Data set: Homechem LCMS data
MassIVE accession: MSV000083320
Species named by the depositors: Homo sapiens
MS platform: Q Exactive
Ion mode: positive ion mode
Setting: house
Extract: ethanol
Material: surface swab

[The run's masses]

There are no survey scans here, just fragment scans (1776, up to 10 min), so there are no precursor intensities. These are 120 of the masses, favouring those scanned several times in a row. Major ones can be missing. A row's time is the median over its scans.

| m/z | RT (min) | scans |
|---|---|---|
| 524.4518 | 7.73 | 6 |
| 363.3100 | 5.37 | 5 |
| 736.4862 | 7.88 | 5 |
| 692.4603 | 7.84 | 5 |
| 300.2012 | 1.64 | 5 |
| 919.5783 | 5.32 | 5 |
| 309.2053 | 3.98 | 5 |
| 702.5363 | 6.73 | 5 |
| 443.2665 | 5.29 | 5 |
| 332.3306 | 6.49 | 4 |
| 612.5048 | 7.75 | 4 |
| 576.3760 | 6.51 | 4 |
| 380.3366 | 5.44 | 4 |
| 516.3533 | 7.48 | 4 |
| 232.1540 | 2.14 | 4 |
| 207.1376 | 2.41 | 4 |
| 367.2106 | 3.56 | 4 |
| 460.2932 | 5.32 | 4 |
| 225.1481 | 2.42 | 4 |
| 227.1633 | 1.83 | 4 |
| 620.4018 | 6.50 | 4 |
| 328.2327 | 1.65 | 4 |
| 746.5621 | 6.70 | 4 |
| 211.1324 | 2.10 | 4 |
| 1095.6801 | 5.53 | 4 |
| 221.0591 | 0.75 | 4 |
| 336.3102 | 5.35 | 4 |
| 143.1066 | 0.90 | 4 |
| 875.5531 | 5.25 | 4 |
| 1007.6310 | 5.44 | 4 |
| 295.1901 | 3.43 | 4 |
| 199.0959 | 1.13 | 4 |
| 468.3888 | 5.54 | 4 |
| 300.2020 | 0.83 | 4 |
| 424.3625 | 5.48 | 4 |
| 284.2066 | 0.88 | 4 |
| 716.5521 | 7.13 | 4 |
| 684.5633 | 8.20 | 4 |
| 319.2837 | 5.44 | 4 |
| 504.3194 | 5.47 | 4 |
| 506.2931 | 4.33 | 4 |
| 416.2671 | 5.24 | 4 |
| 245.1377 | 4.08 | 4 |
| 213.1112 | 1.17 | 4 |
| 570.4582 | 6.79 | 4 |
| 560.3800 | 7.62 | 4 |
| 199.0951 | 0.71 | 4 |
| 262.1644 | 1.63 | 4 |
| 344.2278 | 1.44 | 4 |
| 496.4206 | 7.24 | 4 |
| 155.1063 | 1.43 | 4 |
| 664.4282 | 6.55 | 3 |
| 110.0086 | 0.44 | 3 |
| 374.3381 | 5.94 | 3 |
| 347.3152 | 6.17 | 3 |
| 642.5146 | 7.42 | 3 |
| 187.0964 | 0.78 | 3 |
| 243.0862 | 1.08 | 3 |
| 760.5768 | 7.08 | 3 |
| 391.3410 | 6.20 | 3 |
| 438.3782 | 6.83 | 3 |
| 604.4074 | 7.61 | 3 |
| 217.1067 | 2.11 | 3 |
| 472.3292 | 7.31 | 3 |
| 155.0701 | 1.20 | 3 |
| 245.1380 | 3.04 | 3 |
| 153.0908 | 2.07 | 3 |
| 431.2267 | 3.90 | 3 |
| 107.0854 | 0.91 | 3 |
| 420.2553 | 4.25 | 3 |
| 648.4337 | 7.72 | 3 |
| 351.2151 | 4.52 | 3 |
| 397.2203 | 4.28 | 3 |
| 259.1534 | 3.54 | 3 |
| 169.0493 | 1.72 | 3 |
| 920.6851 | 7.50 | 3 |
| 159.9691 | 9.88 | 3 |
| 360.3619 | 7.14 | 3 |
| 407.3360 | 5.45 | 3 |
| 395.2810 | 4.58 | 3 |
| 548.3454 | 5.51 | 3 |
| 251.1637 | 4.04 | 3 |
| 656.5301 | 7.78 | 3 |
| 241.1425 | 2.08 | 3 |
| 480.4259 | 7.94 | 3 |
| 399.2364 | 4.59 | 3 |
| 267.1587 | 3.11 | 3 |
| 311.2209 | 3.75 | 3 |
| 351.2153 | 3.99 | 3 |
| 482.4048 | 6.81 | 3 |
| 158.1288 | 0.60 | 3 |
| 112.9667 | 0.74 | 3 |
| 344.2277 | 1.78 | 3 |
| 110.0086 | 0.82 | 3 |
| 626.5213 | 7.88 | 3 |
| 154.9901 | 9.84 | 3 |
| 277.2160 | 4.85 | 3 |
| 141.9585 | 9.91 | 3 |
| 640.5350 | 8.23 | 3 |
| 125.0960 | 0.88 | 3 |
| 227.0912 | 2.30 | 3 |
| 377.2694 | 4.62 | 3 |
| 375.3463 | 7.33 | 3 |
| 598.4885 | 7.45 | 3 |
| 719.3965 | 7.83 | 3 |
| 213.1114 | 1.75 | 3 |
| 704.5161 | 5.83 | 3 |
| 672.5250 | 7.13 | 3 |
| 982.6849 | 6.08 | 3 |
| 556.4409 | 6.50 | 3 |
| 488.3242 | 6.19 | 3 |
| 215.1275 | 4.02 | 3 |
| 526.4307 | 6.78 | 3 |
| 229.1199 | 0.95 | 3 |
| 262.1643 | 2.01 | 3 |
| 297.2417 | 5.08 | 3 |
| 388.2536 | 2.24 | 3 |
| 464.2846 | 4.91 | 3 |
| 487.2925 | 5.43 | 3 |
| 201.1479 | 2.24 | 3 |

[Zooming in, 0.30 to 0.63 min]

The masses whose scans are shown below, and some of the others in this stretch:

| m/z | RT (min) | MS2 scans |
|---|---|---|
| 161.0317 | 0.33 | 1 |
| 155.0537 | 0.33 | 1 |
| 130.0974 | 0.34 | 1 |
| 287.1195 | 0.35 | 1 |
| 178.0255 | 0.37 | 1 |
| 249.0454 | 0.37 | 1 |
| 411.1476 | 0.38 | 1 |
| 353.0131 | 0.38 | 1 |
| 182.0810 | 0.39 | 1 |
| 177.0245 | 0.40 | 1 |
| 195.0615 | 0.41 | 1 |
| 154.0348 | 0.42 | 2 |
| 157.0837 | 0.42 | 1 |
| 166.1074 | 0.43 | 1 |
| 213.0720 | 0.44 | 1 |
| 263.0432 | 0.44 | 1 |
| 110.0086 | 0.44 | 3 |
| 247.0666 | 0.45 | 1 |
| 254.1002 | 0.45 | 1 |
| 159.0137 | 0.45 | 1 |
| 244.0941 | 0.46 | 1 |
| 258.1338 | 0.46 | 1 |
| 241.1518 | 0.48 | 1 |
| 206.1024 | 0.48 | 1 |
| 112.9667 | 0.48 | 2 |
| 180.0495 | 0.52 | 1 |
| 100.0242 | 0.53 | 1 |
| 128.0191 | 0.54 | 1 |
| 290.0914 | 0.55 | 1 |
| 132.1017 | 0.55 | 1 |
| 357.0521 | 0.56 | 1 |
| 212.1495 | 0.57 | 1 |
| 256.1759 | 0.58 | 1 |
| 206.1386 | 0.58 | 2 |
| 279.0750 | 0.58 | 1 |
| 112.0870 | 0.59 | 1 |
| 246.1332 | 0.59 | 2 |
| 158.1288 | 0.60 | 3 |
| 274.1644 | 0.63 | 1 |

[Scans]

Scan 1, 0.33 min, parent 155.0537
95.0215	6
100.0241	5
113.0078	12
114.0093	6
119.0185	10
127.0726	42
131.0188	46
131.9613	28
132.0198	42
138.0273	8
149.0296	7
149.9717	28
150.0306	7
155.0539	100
Precursor loses NH3 to 138.0273, C3H6 to 113.0078. Tentative composition C3H8N4NaO2+. A better scan would help confirm this.

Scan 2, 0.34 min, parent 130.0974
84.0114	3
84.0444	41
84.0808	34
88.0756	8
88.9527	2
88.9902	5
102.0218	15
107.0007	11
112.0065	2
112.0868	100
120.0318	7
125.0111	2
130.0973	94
Precursor loses H2O to 112.0868. Fragment formulas: 112.0868 C5H10N3+, 88.0756 C4H10NO+, 84.0444 C4H6NO+. C5H12N3O+; most likely C5H11N3O as [M+H]+. No structure assigned. Confidence 0.76.

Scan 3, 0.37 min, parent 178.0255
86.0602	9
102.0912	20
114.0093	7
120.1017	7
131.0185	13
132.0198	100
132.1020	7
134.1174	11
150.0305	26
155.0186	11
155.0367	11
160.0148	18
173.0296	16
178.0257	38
Precursor loses H2O to 160.0148, CO to 150.0305, CH2O2 to 132.0198. Low-mass fragments fit 86.0602 C4H8NO+.

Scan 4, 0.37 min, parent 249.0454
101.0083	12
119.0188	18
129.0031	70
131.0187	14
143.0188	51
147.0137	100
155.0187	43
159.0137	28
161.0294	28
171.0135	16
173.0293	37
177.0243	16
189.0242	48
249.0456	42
Precursor loses C2H4O2 to 189.0242.

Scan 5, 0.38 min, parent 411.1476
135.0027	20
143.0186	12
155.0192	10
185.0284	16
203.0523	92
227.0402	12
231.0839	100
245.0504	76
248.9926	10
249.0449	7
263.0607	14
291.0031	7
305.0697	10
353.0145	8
Precursor loses C6H12O6 to 231.0839. C15H24N4NaO8+; most likely C15H24N4O8 as [M+Na]+. No structure assigned. Another ion of the same compound would help confirm this. Confidence 0.73.

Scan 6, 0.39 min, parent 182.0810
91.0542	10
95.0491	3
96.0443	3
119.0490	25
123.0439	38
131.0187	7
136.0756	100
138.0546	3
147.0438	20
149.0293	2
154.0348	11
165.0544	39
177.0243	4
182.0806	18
Assigned ions: 165.0544 C9H9O3+, 136.0756 C8H10NO+. Neutral formula C9H11NO3 ([M+H]+); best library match Tyrosine, SMILES NC(Cc1ccc(O)cc1)C(=O)O. Class: Carboxylic acids and derivatives.

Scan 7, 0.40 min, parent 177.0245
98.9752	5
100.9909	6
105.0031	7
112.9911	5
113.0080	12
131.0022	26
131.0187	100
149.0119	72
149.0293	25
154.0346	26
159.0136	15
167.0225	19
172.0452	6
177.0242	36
Precursor loses H2O to 159.0136, CO to 149.0293, CH2O2 to 131.0187, CH2O2 + H2O to 113.0080.

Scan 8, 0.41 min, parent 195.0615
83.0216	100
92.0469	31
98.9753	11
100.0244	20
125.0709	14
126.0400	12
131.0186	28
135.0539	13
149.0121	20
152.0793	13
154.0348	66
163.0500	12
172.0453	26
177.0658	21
Tentative composition C6H15N2OS2+. The call may need more than this one scan.

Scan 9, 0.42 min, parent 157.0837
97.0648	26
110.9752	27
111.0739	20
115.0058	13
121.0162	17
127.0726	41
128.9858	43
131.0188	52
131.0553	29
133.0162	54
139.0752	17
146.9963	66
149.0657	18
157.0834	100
Precursor loses CH2O to 127.0726.

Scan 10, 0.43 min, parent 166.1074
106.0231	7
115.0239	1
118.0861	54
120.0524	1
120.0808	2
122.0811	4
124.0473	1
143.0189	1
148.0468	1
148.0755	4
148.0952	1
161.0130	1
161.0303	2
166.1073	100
Tentatively 2-hydroxy-N,N-bis(2-hydroxyethyl)ethanamine oxide, [O-][N+](CCO)(CCO)CCO (C6H15NO4, [M+H]+). A better scan would help confirm this. Confidence 0.56.
Possible structures for C6H15NO4 [M+H]+ (probability): 2-hydroxy-N,N-bis(2-hydroxyethyl)ethanamine oxide, [O-][N+](CCO)(CCO)CCO 56% | other 44%

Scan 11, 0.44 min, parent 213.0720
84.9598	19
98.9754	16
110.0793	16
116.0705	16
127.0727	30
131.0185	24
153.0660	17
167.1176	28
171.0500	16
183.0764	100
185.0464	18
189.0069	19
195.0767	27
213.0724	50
Precursor loses C3H2O3 to 127.0727.

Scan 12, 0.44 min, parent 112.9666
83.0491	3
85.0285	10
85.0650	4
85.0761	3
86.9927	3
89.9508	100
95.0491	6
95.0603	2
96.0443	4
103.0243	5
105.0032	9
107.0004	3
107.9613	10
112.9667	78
Unknown.

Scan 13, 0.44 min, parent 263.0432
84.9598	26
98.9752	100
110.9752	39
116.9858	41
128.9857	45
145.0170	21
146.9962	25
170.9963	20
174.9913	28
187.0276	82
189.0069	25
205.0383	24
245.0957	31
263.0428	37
Probably not a sample metabolite as such: calcium adduct ion, CaC8H15O7+. Confidence 0.86.

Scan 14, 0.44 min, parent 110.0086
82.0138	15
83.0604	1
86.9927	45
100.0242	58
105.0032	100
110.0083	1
Probably not a sample metabolite as such: magnesium adduct ion, MgC3H4NO2+. Confidence 0.96.

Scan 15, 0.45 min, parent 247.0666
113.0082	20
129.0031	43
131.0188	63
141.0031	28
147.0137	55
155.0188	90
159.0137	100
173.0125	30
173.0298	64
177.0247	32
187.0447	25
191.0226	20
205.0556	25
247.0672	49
Precursor loses C2H2O to 205.0556, C2H4O2 to 187.0447.

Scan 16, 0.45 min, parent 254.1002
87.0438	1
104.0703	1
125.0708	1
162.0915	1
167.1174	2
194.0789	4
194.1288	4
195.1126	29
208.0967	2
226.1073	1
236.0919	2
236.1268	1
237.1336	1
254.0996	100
Precursor loses C2H4O2 to 194.0789. Composition C10H17NNaO5+; not identified further. Another ion of the same compound would help confirm this.

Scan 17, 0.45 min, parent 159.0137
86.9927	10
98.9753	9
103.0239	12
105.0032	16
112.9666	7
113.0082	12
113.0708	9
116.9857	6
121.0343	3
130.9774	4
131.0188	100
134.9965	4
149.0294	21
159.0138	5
Precursor loses CO to 131.0188, CH2O2 to 113.0082.

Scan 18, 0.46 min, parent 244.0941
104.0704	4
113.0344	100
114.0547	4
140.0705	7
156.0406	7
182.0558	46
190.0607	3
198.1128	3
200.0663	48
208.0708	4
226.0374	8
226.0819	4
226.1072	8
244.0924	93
Low-mass fragments fit 140.0705 C7H10NO2+, 113.0344 C4H5N2O2+.

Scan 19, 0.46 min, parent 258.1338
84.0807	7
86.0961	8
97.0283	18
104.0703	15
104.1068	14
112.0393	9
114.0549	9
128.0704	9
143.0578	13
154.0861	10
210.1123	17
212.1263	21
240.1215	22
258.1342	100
Fragment formulas: 210.1123 C11H16NO3+, 97.0283 C5H5O2+. Tentative composition C12H20NO5+. Confidence 0.60.

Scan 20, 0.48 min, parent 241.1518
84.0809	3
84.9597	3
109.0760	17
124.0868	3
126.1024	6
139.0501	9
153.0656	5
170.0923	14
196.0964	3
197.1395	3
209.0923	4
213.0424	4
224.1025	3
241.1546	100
Low-mass fragments fit 170.0923 C7H12N3O2+, 84.0809 C5H10N+.

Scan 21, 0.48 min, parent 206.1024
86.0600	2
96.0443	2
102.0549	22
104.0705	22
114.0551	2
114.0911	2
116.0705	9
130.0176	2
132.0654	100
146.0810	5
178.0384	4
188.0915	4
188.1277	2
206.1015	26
Fragments: 188.0915 C8H14NO4+, 146.0810 C6H12NO3+, 132.0654 C5H10NO3+, 116.0705 C5H10NO2+, 104.0705 C4H10NO2+, 102.0549 C4H8NO2+. C8H16NO5+; most likely C8H15NO5 as [M+H]+. No structure assigned. Confidence 0.84. Class: Carboxylic acids and derivatives.

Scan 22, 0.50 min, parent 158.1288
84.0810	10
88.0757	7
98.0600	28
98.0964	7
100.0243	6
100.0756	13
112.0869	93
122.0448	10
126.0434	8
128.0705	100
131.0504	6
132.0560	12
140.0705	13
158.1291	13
Precursor loses C2H6O to 112.0869. Tentative composition C7H16N3O+. Confidence 0.81.

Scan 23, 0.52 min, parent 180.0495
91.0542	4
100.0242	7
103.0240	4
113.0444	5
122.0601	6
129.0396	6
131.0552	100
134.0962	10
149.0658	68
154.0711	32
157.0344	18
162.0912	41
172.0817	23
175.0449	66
Low-mass fragments fit 122.0601 C7H8NO+.

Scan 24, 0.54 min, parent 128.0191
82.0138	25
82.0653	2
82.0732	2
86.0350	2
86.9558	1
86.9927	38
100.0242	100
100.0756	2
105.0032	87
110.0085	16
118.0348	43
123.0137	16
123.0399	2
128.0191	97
Probably not a sample metabolite as such: magnesium adduct ion, MgC3H6NO3+. Confidence 0.73.

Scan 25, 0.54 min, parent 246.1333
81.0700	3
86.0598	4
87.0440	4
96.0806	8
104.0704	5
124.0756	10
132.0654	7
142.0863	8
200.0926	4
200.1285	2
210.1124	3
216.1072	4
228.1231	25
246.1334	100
Assigned ions: 228.1231 C11H18NO4+, 142.0863 C7H12NO2+, 132.0654 C5H10NO3+, 124.0756 C7H10NO+, 104.0704 C4H10NO2+, 96.0806 C6H10N+. Composition C11H20NO5+; not identified further. Confidence 0.98.

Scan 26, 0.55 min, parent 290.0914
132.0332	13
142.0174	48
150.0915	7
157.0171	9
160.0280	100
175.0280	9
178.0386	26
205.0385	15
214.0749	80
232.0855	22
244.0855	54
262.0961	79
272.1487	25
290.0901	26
Reads as metal adduct ion. Confidence 0.71.

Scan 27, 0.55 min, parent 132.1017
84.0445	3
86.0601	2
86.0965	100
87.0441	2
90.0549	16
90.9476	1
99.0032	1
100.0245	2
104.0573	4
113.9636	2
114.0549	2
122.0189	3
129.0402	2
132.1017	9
Peaks explained: 90.0549 C3H8NO2+, 86.0965 C5H12N+. C6H14NO2+; most likely C6H13NO2 as [M+H]+. No structure assigned. Confidence 0.95. Class: Carboxylic acids and derivatives.
Possible structures for C6H13NO2 [M+H]+ (probability): Leucine, CC(C)CC(N)C(=O)O 29% | Isoleucine, CCC(C)C(N)C(=O)O 13% | Norleucine, CCCCC(N)C(=O)O 3% | other 55%

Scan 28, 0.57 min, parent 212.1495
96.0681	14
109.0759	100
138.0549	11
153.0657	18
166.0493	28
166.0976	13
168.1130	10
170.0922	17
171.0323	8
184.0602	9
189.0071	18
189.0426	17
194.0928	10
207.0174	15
Low-mass fragments fit 168.1130 C8H14N3O+, 166.0976 C8H12N3O+, 109.0759 C6H9N2+.

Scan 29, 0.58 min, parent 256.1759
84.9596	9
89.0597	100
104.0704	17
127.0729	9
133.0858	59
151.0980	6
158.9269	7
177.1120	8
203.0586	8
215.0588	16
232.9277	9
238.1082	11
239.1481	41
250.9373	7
Precursor loses NH3 to 239.1481. Peaks explained: 239.1481 C10H23O6+, 133.0858 C6H13O3+, 89.0597 C4H9O2+. Likely pentaethylene glycol, OCCOCCOCCOCCOCCO (C10H22O6, [M+NH4]+). Confidence 0.86. Class: Organooxygen compounds.
Possible structures for C10H22O6 [M+NH4]+ (probability): pentaethylene glycol, OCCOCCOCCOCCOCCO 86% | other 14%

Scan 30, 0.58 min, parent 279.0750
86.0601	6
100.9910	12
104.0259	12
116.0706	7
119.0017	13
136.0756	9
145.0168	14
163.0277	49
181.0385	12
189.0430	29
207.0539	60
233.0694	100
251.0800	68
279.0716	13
Reads as metal adduct ion. Confidence 0.60.

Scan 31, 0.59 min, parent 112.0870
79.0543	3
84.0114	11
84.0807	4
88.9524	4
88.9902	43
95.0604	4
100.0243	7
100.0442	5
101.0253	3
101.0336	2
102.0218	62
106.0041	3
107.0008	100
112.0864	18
Composition C5H10N3+; not identified further. Much of the strong signal is not assigned to this ion.

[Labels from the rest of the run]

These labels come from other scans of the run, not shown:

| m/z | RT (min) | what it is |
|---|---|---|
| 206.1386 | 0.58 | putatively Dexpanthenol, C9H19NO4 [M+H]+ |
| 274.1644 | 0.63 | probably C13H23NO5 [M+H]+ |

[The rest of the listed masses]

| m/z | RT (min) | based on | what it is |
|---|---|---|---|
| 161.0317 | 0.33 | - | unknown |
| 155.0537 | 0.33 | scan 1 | tentatively C3H8N4NaO2+ |
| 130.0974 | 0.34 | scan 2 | probably C5H11N3O [M+H]+ |
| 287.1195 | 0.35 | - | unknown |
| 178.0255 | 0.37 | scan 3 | unknown |
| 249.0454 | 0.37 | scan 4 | unknown |
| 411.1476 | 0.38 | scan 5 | probably C15H24N4O8 [M+Na]+ |
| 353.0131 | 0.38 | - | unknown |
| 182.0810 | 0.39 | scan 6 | putatively Tyrosine, C9H11NO3 [M+H]+ |
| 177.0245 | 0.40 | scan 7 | unknown |
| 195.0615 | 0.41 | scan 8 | tentatively C6H15N2OS2+ |
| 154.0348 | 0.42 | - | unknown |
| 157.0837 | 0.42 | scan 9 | unknown |
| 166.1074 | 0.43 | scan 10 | tentatively 2-hydroxy-N,N-bis(2-hydroxyethyl)ethanamine oxide, C6H15NO4 [M+H]+, usually a lab contaminant |
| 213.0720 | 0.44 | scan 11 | unknown |
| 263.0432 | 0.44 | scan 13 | probably a calcium adduct ion |
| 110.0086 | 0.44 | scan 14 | probably a magnesium adduct ion |
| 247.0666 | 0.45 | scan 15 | unknown |
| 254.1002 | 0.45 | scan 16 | probably C10H17NNaO5+ |
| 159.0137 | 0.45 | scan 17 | unknown |
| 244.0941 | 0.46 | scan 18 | unknown |
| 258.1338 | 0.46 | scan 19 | tentatively C12H20NO5+ |
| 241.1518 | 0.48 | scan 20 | unknown |
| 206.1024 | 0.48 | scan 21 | probably C8H15NO5 [M+H]+ |
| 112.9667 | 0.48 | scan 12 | unknown |
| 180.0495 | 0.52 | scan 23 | unknown |
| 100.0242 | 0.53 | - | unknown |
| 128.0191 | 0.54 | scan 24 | probably a magnesium adduct ion |
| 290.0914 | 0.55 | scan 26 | probably a metal adduct ion |
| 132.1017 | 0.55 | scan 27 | probably C6H13NO2 [M+H]+ |
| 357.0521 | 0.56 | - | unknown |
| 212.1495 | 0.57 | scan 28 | unknown |
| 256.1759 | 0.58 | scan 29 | likely pentaethylene glycol, C10H22O6 [M+NH4]+, usually a lab contaminant |
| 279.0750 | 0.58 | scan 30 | probably a metal adduct ion |
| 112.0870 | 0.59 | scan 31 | probably C5H10N3+ (the spectrum may be mixed) |
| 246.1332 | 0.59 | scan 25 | C11H20NO5+ |
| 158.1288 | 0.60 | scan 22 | tentatively C7H16N3O+ |